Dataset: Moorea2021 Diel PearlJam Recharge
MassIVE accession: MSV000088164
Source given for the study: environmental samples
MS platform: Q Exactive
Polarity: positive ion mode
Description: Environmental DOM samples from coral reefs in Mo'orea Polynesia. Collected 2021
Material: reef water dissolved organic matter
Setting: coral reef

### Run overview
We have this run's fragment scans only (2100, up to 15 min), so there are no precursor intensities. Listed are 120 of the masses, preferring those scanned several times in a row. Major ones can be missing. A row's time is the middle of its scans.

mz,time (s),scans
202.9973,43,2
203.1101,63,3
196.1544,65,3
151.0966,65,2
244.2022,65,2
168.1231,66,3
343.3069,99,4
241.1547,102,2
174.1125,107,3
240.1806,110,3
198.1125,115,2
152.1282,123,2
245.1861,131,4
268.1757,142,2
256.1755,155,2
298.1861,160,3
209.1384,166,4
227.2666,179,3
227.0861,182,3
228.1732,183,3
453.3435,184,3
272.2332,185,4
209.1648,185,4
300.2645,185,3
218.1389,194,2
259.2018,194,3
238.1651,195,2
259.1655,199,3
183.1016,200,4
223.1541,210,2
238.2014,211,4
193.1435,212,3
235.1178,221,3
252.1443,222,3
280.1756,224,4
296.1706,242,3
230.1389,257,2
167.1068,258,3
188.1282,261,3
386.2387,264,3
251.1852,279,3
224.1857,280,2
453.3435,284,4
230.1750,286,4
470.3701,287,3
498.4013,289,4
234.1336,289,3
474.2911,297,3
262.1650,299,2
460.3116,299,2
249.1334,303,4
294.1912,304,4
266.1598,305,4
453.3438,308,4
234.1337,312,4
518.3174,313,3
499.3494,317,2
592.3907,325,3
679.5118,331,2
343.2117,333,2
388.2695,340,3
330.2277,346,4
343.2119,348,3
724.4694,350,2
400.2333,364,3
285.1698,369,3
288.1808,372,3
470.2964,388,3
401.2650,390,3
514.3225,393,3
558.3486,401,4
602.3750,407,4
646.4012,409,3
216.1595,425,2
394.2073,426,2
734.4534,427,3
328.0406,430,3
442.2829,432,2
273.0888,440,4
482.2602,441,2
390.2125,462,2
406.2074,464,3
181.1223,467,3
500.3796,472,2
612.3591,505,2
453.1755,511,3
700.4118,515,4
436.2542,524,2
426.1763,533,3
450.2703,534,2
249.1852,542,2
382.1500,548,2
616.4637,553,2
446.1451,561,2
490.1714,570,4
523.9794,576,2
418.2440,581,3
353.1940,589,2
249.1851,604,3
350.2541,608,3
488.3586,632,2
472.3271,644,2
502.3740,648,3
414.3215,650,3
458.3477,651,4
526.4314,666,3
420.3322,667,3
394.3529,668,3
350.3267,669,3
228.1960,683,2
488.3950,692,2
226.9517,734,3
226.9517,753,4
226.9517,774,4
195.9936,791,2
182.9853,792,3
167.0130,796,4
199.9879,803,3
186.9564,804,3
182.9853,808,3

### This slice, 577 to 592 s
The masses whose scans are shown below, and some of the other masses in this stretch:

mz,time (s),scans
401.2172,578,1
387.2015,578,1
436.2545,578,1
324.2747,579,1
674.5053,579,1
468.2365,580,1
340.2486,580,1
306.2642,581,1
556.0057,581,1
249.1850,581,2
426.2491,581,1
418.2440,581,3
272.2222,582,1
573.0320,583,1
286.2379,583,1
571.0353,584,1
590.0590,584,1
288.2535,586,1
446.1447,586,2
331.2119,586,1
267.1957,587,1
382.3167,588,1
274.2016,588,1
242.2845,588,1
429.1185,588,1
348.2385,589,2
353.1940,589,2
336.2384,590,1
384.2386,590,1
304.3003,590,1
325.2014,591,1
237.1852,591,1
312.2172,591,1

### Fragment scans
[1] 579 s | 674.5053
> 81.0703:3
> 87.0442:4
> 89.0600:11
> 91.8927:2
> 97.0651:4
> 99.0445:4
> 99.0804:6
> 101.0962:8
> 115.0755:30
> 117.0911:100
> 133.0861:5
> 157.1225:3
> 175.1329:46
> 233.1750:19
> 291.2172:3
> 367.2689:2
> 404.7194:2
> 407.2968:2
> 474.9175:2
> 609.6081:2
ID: [M+NH4]+ of C33H68O12, probably PPG (11), CC(O)COC(C)COC(C)COC(C)COC(C)COC(C)COC(C)COC(C)COC(C)COC(C)COC(C)CO. Class: Organooxygen compounds.
Candidates for C33H68O12 [M+NH4]+, with the chance of each:
PPG (11), CC(O)COC(C)COC(C)COC(C)COC(C)COC(C)COC(C)COC(C)COC(C)COC(C)COC(C)CO (70%)
something else (30%)

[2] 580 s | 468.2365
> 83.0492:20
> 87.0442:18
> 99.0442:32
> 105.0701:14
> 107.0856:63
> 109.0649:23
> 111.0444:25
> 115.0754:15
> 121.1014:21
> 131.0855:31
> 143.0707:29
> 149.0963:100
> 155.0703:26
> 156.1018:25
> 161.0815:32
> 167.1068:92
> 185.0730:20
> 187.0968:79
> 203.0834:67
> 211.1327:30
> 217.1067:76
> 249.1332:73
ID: Fragments with one fitting formula: 149.0963 C10H13O+, 143.0707 C7H11O3+, 131.0855 C10H11+, 107.0856 C8H11+, 99.0442 C5H7O2+. Ranked ion formulas (unconfirmed): C20H39NO9P+, score 0.80.

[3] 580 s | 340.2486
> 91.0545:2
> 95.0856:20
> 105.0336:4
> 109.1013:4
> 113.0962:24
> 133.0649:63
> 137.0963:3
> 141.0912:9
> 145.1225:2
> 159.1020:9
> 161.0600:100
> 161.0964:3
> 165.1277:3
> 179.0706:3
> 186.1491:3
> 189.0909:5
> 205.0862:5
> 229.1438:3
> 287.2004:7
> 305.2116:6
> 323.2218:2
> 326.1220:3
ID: Ion C19H34NO4+, likely [M+NH4]+ of C19H30O4; structure open.

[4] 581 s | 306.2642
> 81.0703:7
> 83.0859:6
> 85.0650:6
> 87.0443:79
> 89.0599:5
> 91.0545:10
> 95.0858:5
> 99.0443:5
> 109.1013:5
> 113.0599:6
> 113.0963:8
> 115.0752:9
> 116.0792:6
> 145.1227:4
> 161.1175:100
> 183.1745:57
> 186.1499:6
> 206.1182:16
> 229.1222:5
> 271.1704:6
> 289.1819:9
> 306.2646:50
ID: Composition C16H36NO4+; not identified further. Another ion of the same compound would help confirm this.

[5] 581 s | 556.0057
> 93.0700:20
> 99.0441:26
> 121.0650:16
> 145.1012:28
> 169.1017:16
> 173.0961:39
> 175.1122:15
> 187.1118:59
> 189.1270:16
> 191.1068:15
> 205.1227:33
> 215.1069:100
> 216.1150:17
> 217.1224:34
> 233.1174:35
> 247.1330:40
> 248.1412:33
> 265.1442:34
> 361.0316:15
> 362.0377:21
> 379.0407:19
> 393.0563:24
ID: Fragments with one fitting formula: 169.1017 C13H13+, 145.1012 C11H13+, 121.0650 C8H9O+, 99.0441 C5H7O2+, 93.0700 C7H9+.

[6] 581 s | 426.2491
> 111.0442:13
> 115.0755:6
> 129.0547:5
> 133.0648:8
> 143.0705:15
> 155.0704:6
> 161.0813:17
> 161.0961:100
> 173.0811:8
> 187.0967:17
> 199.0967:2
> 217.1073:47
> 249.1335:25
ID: Ion C22H36NO7+, likely [M+NH4]+ of C22H32O7; structure open.

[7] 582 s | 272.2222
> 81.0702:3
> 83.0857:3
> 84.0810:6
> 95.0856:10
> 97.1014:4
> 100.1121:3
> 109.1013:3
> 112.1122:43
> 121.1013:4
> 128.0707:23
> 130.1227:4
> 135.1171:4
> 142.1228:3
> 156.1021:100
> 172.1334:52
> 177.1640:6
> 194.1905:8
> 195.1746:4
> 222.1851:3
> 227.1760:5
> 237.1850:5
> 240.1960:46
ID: Composition C15H30NO3+; not identified further.

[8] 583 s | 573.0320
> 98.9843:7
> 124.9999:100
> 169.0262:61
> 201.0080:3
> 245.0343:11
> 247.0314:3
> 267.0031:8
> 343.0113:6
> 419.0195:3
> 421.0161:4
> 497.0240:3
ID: Ion formula probably C16H33Cl4O9P2+. The selected precursor is its M+2 isotope peak.

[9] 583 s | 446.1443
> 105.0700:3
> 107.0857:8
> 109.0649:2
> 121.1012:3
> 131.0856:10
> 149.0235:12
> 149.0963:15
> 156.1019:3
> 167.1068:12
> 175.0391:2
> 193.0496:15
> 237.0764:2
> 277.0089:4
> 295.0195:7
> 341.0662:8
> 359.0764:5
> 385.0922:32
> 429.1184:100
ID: Ion C22H24NO9+, likely [M+NH4]+ of C22H20O9; structure open. Class: Carboxylic acids and derivatives.
Candidates for C22H20O9 [M+NH4]+, with the chance of each:
O=C1OCCOCCOC(=O)c2ccc(cc2)C(=O)OCCOC(=O)c2ccc1cc2 (26%)
O=C1OCCOCCOC(=O)c2cccc(c2)C(=O)OCCOC(=O)c2cccc1c2 (12%)
O=C1OCCOCCOC(=O)c2ccccc2C(=O)OCCOC(=O)c2ccccc21 (9%)
something else (53%)

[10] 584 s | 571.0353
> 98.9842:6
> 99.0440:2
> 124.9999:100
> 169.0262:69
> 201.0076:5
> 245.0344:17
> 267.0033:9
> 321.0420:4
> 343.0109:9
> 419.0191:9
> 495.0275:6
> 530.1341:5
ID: Ion C16H33Cl4O9P2+, likely [M+H]+ of C16H32Cl4O9P2; structure open. Class: Organic phosphoric acids and derivatives.
Candidates for C16H32Cl4O9P2 [M+H]+, with the chance of each:
CC(Cl)COP(=O)(OCCOCCOP(=O)(OCC(C)Cl)OCC(C)Cl)OCC(C)Cl (22%)
CC(CCl)OP(=O)(OCCOCCOP(=O)(OC(C)CCl)OC(C)CCl)OC(C)CCl (19%)
O=P(OCCCCl)(OCCCCl)OCCOCCOP(=O)(OCCCCl)OCCCCl (4%)
something else (55%)

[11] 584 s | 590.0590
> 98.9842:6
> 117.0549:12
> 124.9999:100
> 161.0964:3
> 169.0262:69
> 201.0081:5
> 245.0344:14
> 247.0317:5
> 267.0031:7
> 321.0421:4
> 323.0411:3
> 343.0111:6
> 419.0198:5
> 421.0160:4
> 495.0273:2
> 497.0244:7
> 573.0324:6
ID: Ion formula probably C16H36Cl4NO9P2+. The selected precursor is its M+2 isotope peak.

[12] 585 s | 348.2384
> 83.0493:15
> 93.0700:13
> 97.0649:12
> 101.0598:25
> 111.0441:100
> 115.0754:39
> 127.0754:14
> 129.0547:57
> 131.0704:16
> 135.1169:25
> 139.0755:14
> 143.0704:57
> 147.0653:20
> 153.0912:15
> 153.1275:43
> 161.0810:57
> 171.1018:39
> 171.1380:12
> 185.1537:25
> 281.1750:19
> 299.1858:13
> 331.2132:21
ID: Ion C17H34NO6+, likely [M+NH4]+ of C17H30O6; structure open. Class: Fatty Acyls.

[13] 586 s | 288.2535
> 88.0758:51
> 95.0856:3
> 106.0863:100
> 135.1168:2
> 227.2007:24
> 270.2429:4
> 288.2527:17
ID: [M+H]+ of C16H33NO3: Lauryl diethanolamide, CCCCCCCCCCCC(=O)N(CCO)CCO, or an isomer much like it. Class: Fatty Acyls.

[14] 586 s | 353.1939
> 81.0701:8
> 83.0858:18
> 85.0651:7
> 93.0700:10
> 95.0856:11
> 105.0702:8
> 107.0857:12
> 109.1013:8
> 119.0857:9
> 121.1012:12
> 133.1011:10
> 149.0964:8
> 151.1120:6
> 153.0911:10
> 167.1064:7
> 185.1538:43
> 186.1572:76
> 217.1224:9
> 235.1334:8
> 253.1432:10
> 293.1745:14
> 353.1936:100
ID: Appears at about the same time as scan 12, and together they fit one molecule, C17H30O6, as [M+NH4]+ there and [M+Na]+ here. The ion is then C17H30NaO6+.

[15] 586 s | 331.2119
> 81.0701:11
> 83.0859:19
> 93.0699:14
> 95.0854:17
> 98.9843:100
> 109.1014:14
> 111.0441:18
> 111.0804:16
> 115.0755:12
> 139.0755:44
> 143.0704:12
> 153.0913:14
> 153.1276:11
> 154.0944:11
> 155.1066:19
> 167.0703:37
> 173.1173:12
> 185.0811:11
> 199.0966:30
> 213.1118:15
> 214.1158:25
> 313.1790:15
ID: Elutes with scan 12, and the two masses fit one molecule, C17H30O6, as [M+NH4]+ there and [M+H]+ here. So this ion is probably C17H31O6+.

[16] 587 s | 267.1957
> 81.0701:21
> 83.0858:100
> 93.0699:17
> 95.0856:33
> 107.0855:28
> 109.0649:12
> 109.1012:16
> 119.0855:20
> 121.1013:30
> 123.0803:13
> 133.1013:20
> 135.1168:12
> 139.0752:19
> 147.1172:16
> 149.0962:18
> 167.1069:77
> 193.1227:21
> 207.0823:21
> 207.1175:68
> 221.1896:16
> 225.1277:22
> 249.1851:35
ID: Composition C16H27O3+; not identified further.

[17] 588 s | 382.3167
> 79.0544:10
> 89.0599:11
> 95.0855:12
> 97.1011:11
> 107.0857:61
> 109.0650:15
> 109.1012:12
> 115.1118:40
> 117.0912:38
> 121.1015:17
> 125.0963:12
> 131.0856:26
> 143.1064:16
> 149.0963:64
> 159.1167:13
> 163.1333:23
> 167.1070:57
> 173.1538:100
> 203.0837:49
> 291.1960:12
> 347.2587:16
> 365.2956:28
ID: Ion formula probably C19H44NO6+.

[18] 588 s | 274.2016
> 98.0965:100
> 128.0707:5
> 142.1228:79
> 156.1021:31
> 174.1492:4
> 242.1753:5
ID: Composition C14H28NO4+; not identified further.

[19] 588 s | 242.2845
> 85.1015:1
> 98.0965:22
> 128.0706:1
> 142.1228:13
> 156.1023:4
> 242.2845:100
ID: Composition C16H36N+; not identified further.

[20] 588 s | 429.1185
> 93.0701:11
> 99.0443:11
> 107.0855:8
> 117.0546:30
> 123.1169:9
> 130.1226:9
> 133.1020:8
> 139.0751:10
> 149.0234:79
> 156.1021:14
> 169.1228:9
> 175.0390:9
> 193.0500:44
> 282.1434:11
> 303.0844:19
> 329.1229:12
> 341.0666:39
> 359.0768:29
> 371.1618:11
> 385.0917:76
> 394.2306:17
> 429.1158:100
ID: Comes out with scan 9, and together they fit one molecule, C22H20O9, as [M+NH4]+ there and [M+H]+ here. From this scan alone: Fragments with one fitting formula: 169.1228 C10H17O2+, 156.1021 C8H14NO2+, 117.0546 C5H9O3+, 99.0443 C5H7O2+, 93.0701 C7H9+.

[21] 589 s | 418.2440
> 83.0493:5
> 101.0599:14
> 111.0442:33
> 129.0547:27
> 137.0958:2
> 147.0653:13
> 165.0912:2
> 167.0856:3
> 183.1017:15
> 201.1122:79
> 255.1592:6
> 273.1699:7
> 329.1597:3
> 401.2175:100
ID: Composition C20H36NO8+; not identified further.

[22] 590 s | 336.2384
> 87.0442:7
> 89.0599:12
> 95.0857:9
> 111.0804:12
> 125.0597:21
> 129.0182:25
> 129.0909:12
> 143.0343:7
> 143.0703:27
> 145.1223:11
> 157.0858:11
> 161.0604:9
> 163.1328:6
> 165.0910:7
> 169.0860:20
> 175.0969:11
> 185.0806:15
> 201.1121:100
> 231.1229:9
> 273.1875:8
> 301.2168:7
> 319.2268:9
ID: Ion C16H34NO6+, likely [M+NH4]+ of C16H30O6; structure open. This scan alone may not settle the call.
Candidates for C16H30O6 [M+NH4]+, with the chance of each:
bis(2-methoxyethyl) decanedioate, COCCOC(=O)CCCCCCCCC(=O)OCCOC (28%)
something else (72%)

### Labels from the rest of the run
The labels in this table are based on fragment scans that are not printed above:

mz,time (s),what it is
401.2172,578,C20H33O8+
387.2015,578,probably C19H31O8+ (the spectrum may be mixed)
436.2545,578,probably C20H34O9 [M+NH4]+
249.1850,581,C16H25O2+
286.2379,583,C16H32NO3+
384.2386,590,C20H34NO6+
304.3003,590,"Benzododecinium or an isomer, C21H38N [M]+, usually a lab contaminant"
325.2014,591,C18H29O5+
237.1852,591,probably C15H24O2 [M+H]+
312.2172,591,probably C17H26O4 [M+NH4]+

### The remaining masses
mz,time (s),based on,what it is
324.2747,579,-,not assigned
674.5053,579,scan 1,"likely PPG (11), C33H68O12 [M+NH4]+, usually a lab contaminant"
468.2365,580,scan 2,not assigned
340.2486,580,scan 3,probably C19H30O4 [M+NH4]+
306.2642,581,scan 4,probably C16H36NO4+
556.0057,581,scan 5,not assigned
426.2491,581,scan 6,probably C22H32O7 [M+NH4]+
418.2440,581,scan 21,C20H36NO8+
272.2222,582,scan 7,C15H30NO3+
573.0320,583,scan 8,perhaps an isotope peak of C16H33Cl4O9P2+
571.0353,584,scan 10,probably C16H32Cl4O9P2 [M+H]+
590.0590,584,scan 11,perhaps an isotope peak of C16H36Cl4NO9P2+
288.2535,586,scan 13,"Lauryl diethanolamide or an isomer, C16H33NO3 [M+H]+, usually a lab contaminant"
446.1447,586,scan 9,probably C22H20O9 [M+NH4]+
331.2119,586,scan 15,probably C17H30O6 [M+H]+
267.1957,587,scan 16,C16H27O3+
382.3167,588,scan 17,tentatively C19H44NO6+
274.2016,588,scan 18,C14H28NO4+
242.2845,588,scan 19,probably C16H36N+
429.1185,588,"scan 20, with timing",probably [M+H]+ of the molecule that gives 446.1447 (C22H20O9)
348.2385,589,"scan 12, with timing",probably [M+NH4]+ of the molecule that gives 331.2119 (C17H30O6)
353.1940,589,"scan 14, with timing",probably [M+Na]+ of the molecule that gives 331.2119 (C17H30O6)
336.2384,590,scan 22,probably C16H30O6 [M+NH4]+

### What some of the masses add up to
- At 586 s, 2 masses probably come from one molecule, C22H20O9: 446.1447 [M+NH4]+ and 429.1185 [M+H]+.
- At 586 s, 3 masses probably come from one molecule, C17H30O6: 331.2119 [M+H]+, 353.1940 [M+Na]+ and 348.2385 [M+NH4]+.